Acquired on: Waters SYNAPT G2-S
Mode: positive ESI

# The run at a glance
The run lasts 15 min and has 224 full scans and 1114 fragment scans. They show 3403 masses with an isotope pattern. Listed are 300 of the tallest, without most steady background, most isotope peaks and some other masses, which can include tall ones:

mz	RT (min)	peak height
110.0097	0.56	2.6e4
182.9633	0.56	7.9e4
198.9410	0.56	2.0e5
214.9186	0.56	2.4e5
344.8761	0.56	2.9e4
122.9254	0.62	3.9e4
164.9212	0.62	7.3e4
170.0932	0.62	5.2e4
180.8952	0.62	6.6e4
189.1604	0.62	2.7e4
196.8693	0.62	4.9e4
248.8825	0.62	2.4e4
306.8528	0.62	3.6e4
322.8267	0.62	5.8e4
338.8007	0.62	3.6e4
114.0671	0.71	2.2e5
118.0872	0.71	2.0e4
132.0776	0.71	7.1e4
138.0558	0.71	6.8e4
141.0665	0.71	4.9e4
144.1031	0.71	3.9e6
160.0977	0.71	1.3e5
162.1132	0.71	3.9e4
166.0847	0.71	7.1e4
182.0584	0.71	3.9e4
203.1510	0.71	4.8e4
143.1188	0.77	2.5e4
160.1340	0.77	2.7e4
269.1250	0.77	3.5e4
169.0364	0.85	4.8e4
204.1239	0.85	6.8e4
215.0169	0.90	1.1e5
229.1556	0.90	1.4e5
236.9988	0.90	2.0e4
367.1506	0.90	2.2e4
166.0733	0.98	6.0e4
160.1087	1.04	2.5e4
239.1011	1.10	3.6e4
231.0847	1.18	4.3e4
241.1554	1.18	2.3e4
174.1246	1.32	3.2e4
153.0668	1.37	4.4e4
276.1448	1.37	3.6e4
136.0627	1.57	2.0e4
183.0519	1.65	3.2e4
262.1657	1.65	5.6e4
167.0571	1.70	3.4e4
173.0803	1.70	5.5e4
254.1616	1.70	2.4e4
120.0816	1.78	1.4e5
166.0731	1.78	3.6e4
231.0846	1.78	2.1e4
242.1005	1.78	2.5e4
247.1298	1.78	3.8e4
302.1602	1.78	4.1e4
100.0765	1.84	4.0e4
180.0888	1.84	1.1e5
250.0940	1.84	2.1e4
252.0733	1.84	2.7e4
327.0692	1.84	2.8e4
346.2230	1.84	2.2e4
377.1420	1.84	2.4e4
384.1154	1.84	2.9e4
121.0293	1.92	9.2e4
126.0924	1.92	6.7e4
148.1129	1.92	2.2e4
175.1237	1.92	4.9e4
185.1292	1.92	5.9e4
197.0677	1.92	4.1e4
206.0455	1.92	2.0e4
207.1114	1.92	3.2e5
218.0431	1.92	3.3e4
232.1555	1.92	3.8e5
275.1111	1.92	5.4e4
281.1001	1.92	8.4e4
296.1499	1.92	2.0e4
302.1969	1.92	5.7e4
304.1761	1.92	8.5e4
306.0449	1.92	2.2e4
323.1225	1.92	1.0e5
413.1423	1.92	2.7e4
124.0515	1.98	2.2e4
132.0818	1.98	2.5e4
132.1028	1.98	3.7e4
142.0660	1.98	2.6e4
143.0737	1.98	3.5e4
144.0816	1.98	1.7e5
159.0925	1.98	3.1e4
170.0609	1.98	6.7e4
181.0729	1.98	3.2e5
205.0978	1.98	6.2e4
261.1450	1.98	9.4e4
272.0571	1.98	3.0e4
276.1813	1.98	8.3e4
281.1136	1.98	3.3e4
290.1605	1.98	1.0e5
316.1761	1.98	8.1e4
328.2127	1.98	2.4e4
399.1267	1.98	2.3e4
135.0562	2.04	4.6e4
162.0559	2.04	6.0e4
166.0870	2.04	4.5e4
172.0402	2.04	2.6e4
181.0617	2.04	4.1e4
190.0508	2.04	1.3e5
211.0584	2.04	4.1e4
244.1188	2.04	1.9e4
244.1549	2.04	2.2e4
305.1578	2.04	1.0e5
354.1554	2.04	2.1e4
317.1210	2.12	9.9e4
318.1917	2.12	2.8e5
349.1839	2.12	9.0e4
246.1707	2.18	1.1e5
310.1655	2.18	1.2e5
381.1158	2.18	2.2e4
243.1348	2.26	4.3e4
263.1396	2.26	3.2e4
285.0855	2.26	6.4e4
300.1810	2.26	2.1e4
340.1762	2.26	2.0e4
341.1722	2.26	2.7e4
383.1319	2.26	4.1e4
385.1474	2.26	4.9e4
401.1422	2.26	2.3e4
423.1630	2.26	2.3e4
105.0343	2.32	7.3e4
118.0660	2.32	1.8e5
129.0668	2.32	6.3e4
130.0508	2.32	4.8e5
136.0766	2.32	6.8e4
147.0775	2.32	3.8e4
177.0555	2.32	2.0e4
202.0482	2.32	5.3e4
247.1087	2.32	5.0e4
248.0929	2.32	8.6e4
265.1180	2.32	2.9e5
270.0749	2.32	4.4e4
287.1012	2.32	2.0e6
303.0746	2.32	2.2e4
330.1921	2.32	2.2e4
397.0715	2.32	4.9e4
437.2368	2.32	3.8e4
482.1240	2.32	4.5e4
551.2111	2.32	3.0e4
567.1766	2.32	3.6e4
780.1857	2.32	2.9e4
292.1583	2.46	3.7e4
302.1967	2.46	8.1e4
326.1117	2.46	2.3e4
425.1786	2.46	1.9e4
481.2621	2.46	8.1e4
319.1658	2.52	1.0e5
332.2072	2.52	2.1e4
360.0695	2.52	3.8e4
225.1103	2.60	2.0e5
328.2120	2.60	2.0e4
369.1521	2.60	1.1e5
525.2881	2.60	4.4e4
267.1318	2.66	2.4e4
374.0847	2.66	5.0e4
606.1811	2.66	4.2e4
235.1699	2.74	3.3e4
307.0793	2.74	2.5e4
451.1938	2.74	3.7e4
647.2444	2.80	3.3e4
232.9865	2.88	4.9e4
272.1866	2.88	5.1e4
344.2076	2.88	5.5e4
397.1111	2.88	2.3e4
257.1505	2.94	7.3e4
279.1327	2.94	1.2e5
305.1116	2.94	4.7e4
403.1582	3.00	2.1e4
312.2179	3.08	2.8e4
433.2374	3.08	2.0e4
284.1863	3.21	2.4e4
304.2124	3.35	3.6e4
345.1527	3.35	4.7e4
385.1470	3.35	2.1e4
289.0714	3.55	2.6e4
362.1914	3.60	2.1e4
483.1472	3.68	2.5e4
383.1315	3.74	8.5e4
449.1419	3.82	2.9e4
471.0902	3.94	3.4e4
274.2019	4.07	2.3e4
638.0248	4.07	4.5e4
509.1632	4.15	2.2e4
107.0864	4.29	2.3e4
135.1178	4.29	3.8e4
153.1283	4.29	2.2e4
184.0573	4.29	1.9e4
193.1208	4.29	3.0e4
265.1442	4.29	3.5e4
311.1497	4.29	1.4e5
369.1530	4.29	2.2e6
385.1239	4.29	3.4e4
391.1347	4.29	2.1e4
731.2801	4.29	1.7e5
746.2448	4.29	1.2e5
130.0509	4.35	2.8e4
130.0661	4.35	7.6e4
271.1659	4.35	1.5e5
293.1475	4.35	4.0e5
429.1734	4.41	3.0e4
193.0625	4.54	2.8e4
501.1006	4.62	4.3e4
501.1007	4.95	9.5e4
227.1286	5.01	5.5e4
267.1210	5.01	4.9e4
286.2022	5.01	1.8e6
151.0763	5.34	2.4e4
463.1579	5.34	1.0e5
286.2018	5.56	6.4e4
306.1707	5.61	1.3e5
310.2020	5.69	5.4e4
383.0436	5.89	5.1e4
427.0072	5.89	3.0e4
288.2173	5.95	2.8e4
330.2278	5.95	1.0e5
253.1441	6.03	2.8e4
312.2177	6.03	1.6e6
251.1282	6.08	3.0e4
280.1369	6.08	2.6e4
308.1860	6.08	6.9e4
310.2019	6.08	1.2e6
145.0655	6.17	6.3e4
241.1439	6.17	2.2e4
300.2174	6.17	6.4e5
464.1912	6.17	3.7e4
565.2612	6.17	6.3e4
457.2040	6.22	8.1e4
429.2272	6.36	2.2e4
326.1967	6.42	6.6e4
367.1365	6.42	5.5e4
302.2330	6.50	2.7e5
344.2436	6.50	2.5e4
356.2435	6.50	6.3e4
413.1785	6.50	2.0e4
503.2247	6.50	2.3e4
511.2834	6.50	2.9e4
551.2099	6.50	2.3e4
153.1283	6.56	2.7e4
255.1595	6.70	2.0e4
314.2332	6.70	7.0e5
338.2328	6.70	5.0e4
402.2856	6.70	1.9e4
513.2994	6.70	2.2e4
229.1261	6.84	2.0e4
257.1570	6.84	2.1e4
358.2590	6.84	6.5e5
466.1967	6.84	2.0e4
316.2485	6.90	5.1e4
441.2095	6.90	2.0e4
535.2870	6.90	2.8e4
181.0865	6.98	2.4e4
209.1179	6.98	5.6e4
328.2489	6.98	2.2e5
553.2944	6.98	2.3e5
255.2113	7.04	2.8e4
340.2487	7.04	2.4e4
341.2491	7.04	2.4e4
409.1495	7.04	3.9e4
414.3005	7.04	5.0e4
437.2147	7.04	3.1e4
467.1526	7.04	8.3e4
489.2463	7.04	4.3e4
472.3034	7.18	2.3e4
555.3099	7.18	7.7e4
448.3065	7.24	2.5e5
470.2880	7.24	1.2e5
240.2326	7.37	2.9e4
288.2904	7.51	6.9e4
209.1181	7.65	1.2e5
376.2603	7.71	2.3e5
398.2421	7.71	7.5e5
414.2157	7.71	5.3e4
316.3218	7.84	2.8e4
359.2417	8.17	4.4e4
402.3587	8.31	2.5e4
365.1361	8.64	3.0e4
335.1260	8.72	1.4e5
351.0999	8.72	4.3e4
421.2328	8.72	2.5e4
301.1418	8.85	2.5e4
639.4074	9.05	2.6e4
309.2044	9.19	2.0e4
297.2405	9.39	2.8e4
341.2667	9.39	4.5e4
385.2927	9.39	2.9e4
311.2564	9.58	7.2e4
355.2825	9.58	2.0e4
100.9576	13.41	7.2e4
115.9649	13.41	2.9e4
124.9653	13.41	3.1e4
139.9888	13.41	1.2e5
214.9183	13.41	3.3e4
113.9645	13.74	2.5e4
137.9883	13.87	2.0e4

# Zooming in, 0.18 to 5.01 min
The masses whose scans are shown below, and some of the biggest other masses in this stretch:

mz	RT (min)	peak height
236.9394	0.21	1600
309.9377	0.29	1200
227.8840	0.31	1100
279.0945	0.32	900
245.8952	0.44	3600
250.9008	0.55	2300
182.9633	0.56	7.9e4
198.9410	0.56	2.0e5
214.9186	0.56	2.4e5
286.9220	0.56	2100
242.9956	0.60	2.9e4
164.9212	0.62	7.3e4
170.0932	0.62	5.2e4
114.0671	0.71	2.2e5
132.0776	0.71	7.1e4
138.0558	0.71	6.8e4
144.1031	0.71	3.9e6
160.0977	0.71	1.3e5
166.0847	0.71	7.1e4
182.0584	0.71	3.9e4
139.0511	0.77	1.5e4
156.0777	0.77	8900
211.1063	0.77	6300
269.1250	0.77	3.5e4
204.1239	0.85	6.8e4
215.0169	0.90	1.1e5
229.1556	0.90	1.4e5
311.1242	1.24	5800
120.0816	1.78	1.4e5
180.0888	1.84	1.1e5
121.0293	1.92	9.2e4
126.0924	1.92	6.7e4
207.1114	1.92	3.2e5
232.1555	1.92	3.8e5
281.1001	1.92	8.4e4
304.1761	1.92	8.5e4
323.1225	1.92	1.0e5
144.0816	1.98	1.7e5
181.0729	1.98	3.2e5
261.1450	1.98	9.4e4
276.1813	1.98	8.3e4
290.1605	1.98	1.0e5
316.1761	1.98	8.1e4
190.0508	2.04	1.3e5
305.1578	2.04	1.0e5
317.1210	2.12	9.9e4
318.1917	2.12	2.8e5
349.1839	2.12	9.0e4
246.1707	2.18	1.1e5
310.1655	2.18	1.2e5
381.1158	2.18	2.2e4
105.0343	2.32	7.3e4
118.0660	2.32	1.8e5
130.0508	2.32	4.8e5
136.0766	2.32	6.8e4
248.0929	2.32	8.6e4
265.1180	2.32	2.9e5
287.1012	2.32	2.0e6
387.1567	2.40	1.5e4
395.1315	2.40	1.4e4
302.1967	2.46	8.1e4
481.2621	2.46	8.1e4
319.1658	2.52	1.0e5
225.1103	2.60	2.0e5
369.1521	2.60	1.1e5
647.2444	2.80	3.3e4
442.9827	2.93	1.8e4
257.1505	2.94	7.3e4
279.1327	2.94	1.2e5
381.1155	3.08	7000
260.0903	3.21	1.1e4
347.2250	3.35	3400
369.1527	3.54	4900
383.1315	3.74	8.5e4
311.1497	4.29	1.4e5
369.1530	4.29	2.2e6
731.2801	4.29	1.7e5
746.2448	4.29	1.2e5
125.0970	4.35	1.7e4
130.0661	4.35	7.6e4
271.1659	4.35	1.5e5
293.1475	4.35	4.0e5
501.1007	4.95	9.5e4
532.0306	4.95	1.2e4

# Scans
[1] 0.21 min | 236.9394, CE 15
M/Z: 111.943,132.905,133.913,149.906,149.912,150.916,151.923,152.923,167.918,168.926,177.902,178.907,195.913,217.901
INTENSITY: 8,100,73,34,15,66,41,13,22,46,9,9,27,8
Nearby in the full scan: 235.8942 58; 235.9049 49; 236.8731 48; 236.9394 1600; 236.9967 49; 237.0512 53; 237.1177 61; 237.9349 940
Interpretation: Likely inorganic or metal-containing ion.

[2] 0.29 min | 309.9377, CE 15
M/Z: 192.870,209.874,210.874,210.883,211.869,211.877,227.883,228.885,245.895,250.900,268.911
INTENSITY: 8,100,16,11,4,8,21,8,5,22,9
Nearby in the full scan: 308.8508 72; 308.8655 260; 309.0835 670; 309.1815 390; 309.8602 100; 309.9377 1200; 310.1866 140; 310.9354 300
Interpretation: Likely inorganic or metal-containing ion.

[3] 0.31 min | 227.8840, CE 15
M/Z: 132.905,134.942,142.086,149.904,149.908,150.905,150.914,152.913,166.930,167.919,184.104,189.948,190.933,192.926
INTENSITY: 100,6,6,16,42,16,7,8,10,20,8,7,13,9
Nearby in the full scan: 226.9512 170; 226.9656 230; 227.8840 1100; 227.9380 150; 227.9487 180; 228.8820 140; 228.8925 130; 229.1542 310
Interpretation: Likely inorganic or metal-containing ion. This scan alone may not settle the call. The spectrum may be mixed.

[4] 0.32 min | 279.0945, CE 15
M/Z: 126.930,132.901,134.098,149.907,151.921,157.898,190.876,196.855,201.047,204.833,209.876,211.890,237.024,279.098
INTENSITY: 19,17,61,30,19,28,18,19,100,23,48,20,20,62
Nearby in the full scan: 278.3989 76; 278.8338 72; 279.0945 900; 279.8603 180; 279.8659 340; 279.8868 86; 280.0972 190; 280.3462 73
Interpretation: [M+H]+ of C18H15OP; best candidate, uncertain: Triphenylphosphine oxide, O=P(c1ccccc1)(c1ccccc1)c1ccccc1. Some main peaks are unassigned, so the spectrum may be mixed.

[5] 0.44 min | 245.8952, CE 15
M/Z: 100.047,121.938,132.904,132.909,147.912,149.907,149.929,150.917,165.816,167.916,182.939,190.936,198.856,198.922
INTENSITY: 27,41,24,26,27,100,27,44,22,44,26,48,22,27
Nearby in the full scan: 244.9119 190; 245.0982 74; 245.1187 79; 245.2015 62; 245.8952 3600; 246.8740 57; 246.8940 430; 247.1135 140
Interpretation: Likely inorganic or metal-containing ion. This scan alone may not settle the call.

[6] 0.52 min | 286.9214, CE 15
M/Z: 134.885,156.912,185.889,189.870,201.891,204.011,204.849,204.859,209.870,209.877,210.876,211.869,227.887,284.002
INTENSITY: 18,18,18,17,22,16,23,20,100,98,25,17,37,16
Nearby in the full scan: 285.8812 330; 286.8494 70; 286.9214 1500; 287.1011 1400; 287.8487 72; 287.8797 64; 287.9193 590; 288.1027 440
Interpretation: Not annotated. The spectrum may be mixed.

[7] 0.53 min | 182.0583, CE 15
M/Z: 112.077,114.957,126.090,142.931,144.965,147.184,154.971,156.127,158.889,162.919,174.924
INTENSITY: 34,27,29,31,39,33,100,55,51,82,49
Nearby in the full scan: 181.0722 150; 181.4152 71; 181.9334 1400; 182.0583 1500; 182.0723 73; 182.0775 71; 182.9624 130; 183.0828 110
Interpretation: Best ion formula, uncertain: C7H13KNO2+. Another ion of the same compound would help confirm this. Some main peaks are unassigned, so the spectrum may be mixed. The spectrum may be mixed.

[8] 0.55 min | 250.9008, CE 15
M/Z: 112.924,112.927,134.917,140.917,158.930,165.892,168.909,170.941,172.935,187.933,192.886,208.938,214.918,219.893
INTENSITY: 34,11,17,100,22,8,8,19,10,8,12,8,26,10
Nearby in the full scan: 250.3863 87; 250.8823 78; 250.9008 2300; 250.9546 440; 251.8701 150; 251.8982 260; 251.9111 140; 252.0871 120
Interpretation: Likely inorganic or metal-containing ion. This scan alone may not settle the call.

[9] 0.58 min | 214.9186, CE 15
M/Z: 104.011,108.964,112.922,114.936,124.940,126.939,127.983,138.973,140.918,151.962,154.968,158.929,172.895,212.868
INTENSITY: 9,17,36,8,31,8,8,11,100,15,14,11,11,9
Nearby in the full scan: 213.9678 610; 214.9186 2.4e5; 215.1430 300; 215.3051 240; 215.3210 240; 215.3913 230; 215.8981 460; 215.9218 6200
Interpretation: Likely inorganic or metal-containing ion. This scan alone may not settle the call.

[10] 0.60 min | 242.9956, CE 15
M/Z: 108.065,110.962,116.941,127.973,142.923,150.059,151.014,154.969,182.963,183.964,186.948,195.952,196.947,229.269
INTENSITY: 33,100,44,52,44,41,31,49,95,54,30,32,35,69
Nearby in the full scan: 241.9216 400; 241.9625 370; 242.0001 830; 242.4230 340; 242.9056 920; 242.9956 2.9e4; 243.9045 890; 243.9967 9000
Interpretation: Likely inorganic or metal-containing ion. This scan alone may not settle the call.

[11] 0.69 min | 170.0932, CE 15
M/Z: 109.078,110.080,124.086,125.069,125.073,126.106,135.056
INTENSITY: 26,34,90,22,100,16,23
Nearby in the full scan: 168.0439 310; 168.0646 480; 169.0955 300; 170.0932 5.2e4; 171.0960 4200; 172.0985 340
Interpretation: Composition C7H12N3O2+; not identified further. This scan alone may not settle the call. Some main peaks are unassigned, so the spectrum may be mixed.

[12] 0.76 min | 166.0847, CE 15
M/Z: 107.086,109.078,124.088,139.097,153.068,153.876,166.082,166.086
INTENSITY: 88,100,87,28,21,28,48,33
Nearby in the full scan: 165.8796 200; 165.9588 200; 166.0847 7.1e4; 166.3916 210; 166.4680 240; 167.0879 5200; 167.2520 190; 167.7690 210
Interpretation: This mass peaks at the same time as that of scan 7, and together they fit one molecule, C7H13NO2, as [M+K]+ there and [M+Na]+ here. So this ion is probably C7H13NNaO2+.

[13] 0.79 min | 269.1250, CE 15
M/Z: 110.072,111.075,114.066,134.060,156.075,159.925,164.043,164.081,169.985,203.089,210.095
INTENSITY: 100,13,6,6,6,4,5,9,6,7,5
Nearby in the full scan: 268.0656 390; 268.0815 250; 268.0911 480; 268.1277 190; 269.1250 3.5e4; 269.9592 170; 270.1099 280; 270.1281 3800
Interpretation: Ion C11H17N4O4+, likely [M+H]+ of C11H16N4O4; structure open.
Candidates for C11H16N4O4 [M+H]+, with the chance of each: N-Acetyl-L-carnosine, CC(=O)NCCC(=O)NC(Cc1cnc[nH]1)C(=O)O, p=42% | Hydroxyprolyl-Histidine, O=C(O)C(Cc1cnc[nH]1)NC(=O)C1CC(O)CN1, p=7% | CC(=O)NC(Cc1cnc[nH]1)C(=O)NC(C)C(=O)O, p=4% | other, p=47%
Peaks: 110.072 C5H8N3+ | 114.066 C4H8N3O+ | 134.060 C8H8NO+ | 164.081 C8H10N3O+

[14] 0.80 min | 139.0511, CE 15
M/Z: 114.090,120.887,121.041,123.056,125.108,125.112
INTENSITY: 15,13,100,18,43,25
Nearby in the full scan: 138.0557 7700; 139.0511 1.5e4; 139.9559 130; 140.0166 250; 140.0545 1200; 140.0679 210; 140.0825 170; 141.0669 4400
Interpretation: Composition C6H7N2O2+; not identified further. This scan alone may not settle the call.

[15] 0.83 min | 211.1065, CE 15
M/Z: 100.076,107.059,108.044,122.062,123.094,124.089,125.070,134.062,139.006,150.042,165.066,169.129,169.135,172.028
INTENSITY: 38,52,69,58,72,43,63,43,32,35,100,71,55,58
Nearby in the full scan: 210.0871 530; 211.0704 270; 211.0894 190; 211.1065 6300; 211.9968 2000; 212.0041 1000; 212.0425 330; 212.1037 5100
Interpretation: Best ion formula, uncertain: C10H15N2O3+. This spectrum alone may not be enough to confirm it. Some main peaks are unassigned, so the spectrum may be mixed.

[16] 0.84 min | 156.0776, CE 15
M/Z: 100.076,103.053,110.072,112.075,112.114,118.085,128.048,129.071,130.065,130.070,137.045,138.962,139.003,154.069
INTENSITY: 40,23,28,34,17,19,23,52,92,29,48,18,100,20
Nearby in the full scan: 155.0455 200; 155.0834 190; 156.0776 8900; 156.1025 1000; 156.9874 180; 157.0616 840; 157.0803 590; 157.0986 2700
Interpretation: Best ion formula, uncertain: C6H10N3O2+. Possibly formed in the source. Some main peaks are unassigned, so the spectrum may be mixed.

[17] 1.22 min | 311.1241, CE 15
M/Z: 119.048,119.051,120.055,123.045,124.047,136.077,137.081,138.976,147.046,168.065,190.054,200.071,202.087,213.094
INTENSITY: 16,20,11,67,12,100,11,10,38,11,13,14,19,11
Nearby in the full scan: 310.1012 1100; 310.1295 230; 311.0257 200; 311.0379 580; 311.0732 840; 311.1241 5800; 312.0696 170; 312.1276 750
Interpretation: Tentatively Glutamyltyrosine, NC(CCC(=O)NC(Cc1ccc(O)cc1)C(=O)O)C(=O)O or a related isomer (C14H18N2O6, [M+H]+). Likely class: Carboxylic acids and derivatives.
Candidates for C14H18N2O6 [M+H]+, with the chance of each: Glutamyltyrosine, NC(CCC(=O)NC(Cc1ccc(O)cc1)C(=O)O)C(=O)O, p=10% | tyrosylglutamic acid, NC(Cc1ccc(O)cc1)C(=O)NC(CCC(=O)O)C(=O)O, p=6% | alpha-Glutamyl-Tyrosine, NC(CCC(=O)O)C(=O)NC(Cc1ccc(O)cc1)C(=O)O, p=4% | other, p=80%
Peaks: 123.045 C7H7O2+ | 136.077 C8H10NO+ | 168.065 C8H10NO3+ | 200.071 C12H10NO2+ | 202.087 C12H12NO2+

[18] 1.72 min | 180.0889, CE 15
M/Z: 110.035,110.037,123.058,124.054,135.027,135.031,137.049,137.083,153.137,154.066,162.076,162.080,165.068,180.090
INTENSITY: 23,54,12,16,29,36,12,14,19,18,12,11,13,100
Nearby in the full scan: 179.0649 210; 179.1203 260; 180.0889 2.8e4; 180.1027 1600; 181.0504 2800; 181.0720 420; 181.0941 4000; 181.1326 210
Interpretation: Composition C7H10N5O+; not identified further. This scan alone may not settle the call.

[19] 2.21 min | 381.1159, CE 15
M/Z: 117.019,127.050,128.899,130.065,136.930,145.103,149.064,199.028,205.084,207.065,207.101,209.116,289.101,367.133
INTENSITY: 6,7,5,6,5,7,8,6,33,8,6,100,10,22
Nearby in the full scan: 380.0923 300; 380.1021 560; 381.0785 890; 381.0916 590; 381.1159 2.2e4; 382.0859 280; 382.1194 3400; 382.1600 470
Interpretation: Neutral losses: C6H8O6 to 205.084. Low-mass fragments fit 130.065 C9H8N+.

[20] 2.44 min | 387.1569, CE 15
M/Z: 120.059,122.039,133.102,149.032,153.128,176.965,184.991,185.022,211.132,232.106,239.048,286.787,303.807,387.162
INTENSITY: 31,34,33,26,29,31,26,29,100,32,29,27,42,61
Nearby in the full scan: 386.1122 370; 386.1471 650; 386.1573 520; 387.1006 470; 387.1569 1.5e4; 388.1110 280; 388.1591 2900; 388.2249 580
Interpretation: Low-mass fragments fit 133.102 C10H13+.

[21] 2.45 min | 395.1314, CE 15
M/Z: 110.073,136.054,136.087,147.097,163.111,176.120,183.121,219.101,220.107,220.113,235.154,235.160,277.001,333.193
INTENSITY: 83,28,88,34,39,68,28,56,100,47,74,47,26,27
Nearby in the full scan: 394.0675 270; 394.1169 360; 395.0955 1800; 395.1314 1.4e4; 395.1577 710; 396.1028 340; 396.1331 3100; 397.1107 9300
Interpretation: Neutral losses: C6H8O6 to 219.101.

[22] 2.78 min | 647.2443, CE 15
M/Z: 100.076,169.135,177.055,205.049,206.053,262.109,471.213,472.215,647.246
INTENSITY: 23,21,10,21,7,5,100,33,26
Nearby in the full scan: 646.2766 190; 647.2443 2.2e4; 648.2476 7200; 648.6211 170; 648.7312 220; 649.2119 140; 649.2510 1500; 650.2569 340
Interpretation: Neutral losses: C6H8O6 to 471.213. Low-mass fragments fit 169.135 C9H17N2O+.

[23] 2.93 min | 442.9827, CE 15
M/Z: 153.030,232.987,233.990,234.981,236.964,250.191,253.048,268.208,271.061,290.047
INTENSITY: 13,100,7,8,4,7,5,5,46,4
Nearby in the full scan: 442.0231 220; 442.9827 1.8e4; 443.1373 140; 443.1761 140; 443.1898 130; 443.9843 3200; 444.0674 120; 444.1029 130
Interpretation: Likely inorganic or metal-containing ion. This scan alone may not settle the call.

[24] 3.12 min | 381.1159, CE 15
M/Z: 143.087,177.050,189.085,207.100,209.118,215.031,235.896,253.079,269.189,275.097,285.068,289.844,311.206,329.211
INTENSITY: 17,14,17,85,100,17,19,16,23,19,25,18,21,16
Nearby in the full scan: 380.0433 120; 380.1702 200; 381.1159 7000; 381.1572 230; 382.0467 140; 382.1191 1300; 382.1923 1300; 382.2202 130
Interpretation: Low-mass fragments fit 143.087 C11H11+.

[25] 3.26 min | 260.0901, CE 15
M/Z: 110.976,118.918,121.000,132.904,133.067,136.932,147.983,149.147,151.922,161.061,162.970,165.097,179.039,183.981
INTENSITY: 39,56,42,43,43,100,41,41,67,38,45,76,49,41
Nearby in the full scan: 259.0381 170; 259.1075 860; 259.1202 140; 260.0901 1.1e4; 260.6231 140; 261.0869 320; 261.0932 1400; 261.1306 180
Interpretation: Unknown.

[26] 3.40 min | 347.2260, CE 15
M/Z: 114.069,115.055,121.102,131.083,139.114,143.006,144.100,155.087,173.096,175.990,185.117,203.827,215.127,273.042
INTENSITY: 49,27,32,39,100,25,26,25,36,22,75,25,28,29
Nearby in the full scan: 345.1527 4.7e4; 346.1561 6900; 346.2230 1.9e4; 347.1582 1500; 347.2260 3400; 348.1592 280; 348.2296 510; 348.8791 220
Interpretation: Low-mass fragments fit 121.102 C9H13+, 115.055 C9H7+. The spectrum may be mixed.

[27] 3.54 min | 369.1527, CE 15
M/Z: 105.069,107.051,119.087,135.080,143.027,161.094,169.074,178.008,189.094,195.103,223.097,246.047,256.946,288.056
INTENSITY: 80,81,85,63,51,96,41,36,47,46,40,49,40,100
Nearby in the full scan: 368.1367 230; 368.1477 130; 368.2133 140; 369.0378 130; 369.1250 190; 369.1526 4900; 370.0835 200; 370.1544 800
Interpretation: Composition C16H26NaO8+; not identified further. This scan alone may not settle the call.

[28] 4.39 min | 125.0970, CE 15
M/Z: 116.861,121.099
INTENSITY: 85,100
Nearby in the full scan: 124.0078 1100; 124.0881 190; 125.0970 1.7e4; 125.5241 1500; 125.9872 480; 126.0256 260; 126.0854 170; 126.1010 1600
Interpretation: Best ion formula, uncertain: C8H13O+. Possibly formed in the source. Some main peaks are unassigned, so the spectrum may be mixed.

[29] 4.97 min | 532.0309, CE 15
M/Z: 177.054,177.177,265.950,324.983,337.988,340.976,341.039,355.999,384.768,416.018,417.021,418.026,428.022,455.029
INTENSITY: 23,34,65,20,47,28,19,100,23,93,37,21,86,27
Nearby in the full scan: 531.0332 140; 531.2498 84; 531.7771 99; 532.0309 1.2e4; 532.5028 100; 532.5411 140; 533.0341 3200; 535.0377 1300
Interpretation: Candidate ion formulas, none certain: C19H19NO13PS+ 0.45. Neutral losses: C6H8O6 to 355.999.

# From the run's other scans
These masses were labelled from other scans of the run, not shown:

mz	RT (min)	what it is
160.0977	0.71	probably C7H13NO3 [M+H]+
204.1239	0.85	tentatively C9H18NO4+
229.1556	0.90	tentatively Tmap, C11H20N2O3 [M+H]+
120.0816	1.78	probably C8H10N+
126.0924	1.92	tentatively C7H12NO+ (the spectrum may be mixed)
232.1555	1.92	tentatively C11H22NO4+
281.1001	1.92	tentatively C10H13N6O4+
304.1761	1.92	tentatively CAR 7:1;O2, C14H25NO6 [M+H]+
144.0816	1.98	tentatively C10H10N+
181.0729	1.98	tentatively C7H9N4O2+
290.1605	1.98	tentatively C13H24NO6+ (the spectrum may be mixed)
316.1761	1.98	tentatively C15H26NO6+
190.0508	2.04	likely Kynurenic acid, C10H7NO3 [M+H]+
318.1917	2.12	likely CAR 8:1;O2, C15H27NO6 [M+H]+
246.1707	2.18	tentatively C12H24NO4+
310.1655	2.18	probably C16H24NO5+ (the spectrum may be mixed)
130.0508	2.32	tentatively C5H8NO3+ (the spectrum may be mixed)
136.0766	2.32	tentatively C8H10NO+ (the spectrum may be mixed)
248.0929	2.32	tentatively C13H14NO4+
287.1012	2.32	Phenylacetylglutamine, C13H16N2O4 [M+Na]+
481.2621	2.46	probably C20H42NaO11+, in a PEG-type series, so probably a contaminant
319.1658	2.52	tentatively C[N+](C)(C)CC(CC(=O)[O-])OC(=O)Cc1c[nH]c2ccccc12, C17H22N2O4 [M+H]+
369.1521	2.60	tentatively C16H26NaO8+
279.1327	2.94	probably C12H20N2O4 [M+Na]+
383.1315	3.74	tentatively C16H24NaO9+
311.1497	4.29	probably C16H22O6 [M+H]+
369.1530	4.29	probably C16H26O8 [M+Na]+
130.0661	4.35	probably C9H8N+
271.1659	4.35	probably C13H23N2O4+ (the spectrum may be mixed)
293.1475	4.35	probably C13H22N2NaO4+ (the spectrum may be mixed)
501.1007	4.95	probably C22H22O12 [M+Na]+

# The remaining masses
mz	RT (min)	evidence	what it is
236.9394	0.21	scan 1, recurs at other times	probably an inorganic or metal-containing ion (perhaps background, or a peak's tail)
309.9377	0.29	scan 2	probably an inorganic or metal-containing ion
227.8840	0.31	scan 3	probably an inorganic or metal-containing ion
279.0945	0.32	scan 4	tentatively Triphenylphosphine oxide, C18H15OP [M+H]+ (the spectrum may be mixed), usually a lab contaminant
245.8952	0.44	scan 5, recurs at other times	probably an inorganic or metal-containing ion (perhaps background, or a peak's tail)
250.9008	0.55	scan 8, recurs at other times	probably an inorganic or metal-containing ion (perhaps background, or a peak's tail)
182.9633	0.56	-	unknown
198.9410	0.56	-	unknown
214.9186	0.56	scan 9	probably an inorganic or metal-containing ion
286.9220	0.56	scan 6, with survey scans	probably an isotope peak of 284.9267
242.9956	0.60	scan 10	probably an inorganic or metal-containing ion
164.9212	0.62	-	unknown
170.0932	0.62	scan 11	probably C7H12N3O2+ (the spectrum may be mixed)
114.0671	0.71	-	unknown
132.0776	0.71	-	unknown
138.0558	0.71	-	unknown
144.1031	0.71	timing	probably [M+H]+ of the molecule that gives 166.0847 (tentatively C7H13NO2)
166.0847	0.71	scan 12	tentatively C7H13NNaO2+ (the spectrum may be mixed), which with 144.1031 and 182.0584 fits [M+Na]+ of C7H13NO2
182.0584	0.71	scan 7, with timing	probably [M+K]+ of the molecule that gives 166.0847 (tentatively C7H13NO2)
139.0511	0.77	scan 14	probably C6H7N2O2+
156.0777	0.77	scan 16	tentatively C6H10N3O2+ (the spectrum may be mixed)
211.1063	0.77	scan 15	tentatively C10H15N2O3+ (the spectrum may be mixed)
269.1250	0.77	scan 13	probably C11H16N4O4 [M+H]+
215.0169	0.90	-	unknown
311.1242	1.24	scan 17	tentatively Glutamyltyrosine or an isomer, C14H18N2O6 [M+H]+
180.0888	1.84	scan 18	probably C7H10N5O+
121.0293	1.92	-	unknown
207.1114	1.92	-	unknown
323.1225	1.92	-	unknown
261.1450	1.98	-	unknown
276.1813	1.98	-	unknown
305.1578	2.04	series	probably an ethoxylated polymer, in a series 44.026 Da apart in neutral mass
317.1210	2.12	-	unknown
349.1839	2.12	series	probably an ethoxylated polymer, in a series 44.026 Da apart in neutral mass
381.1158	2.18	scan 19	unknown
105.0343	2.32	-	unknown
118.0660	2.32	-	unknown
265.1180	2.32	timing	probably [M+H]+ of the molecule that gives 287.1012 (Phenylacetylglutamine)
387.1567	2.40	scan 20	unknown
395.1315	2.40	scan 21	unknown
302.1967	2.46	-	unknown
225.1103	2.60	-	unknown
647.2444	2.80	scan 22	unknown
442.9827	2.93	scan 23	probably an inorganic or metal-containing ion
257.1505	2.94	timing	probably [M+H]+ of the molecule that gives 279.1327 (C12H20N2O4)
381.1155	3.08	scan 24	unknown
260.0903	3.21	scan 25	unknown
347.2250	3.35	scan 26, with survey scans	probably an isotope peak of 346.2230
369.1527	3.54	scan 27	probably C16H26NaO8+
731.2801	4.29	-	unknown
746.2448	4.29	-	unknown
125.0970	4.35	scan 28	tentatively C8H13O+ (the spectrum may be mixed)
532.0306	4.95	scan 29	unknown

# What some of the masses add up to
- At 0.71 min, 3 masses probably come from one molecule, C7H13NO2: 166.0847 [M+Na]+, 144.1031 [M+H]+ and 182.0584 [M+K]+.
- At 2.32 min, 2 masses probably come from one molecule, Phenylacetylglutamine (C13H16N2O4): 287.1012 [M+Na]+ and 265.1180 [M+H]+.
- At 2.94 min, 2 masses probably come from one molecule, C12H20N2O4: 279.1327 [M+Na]+ and 257.1505 [M+H]+.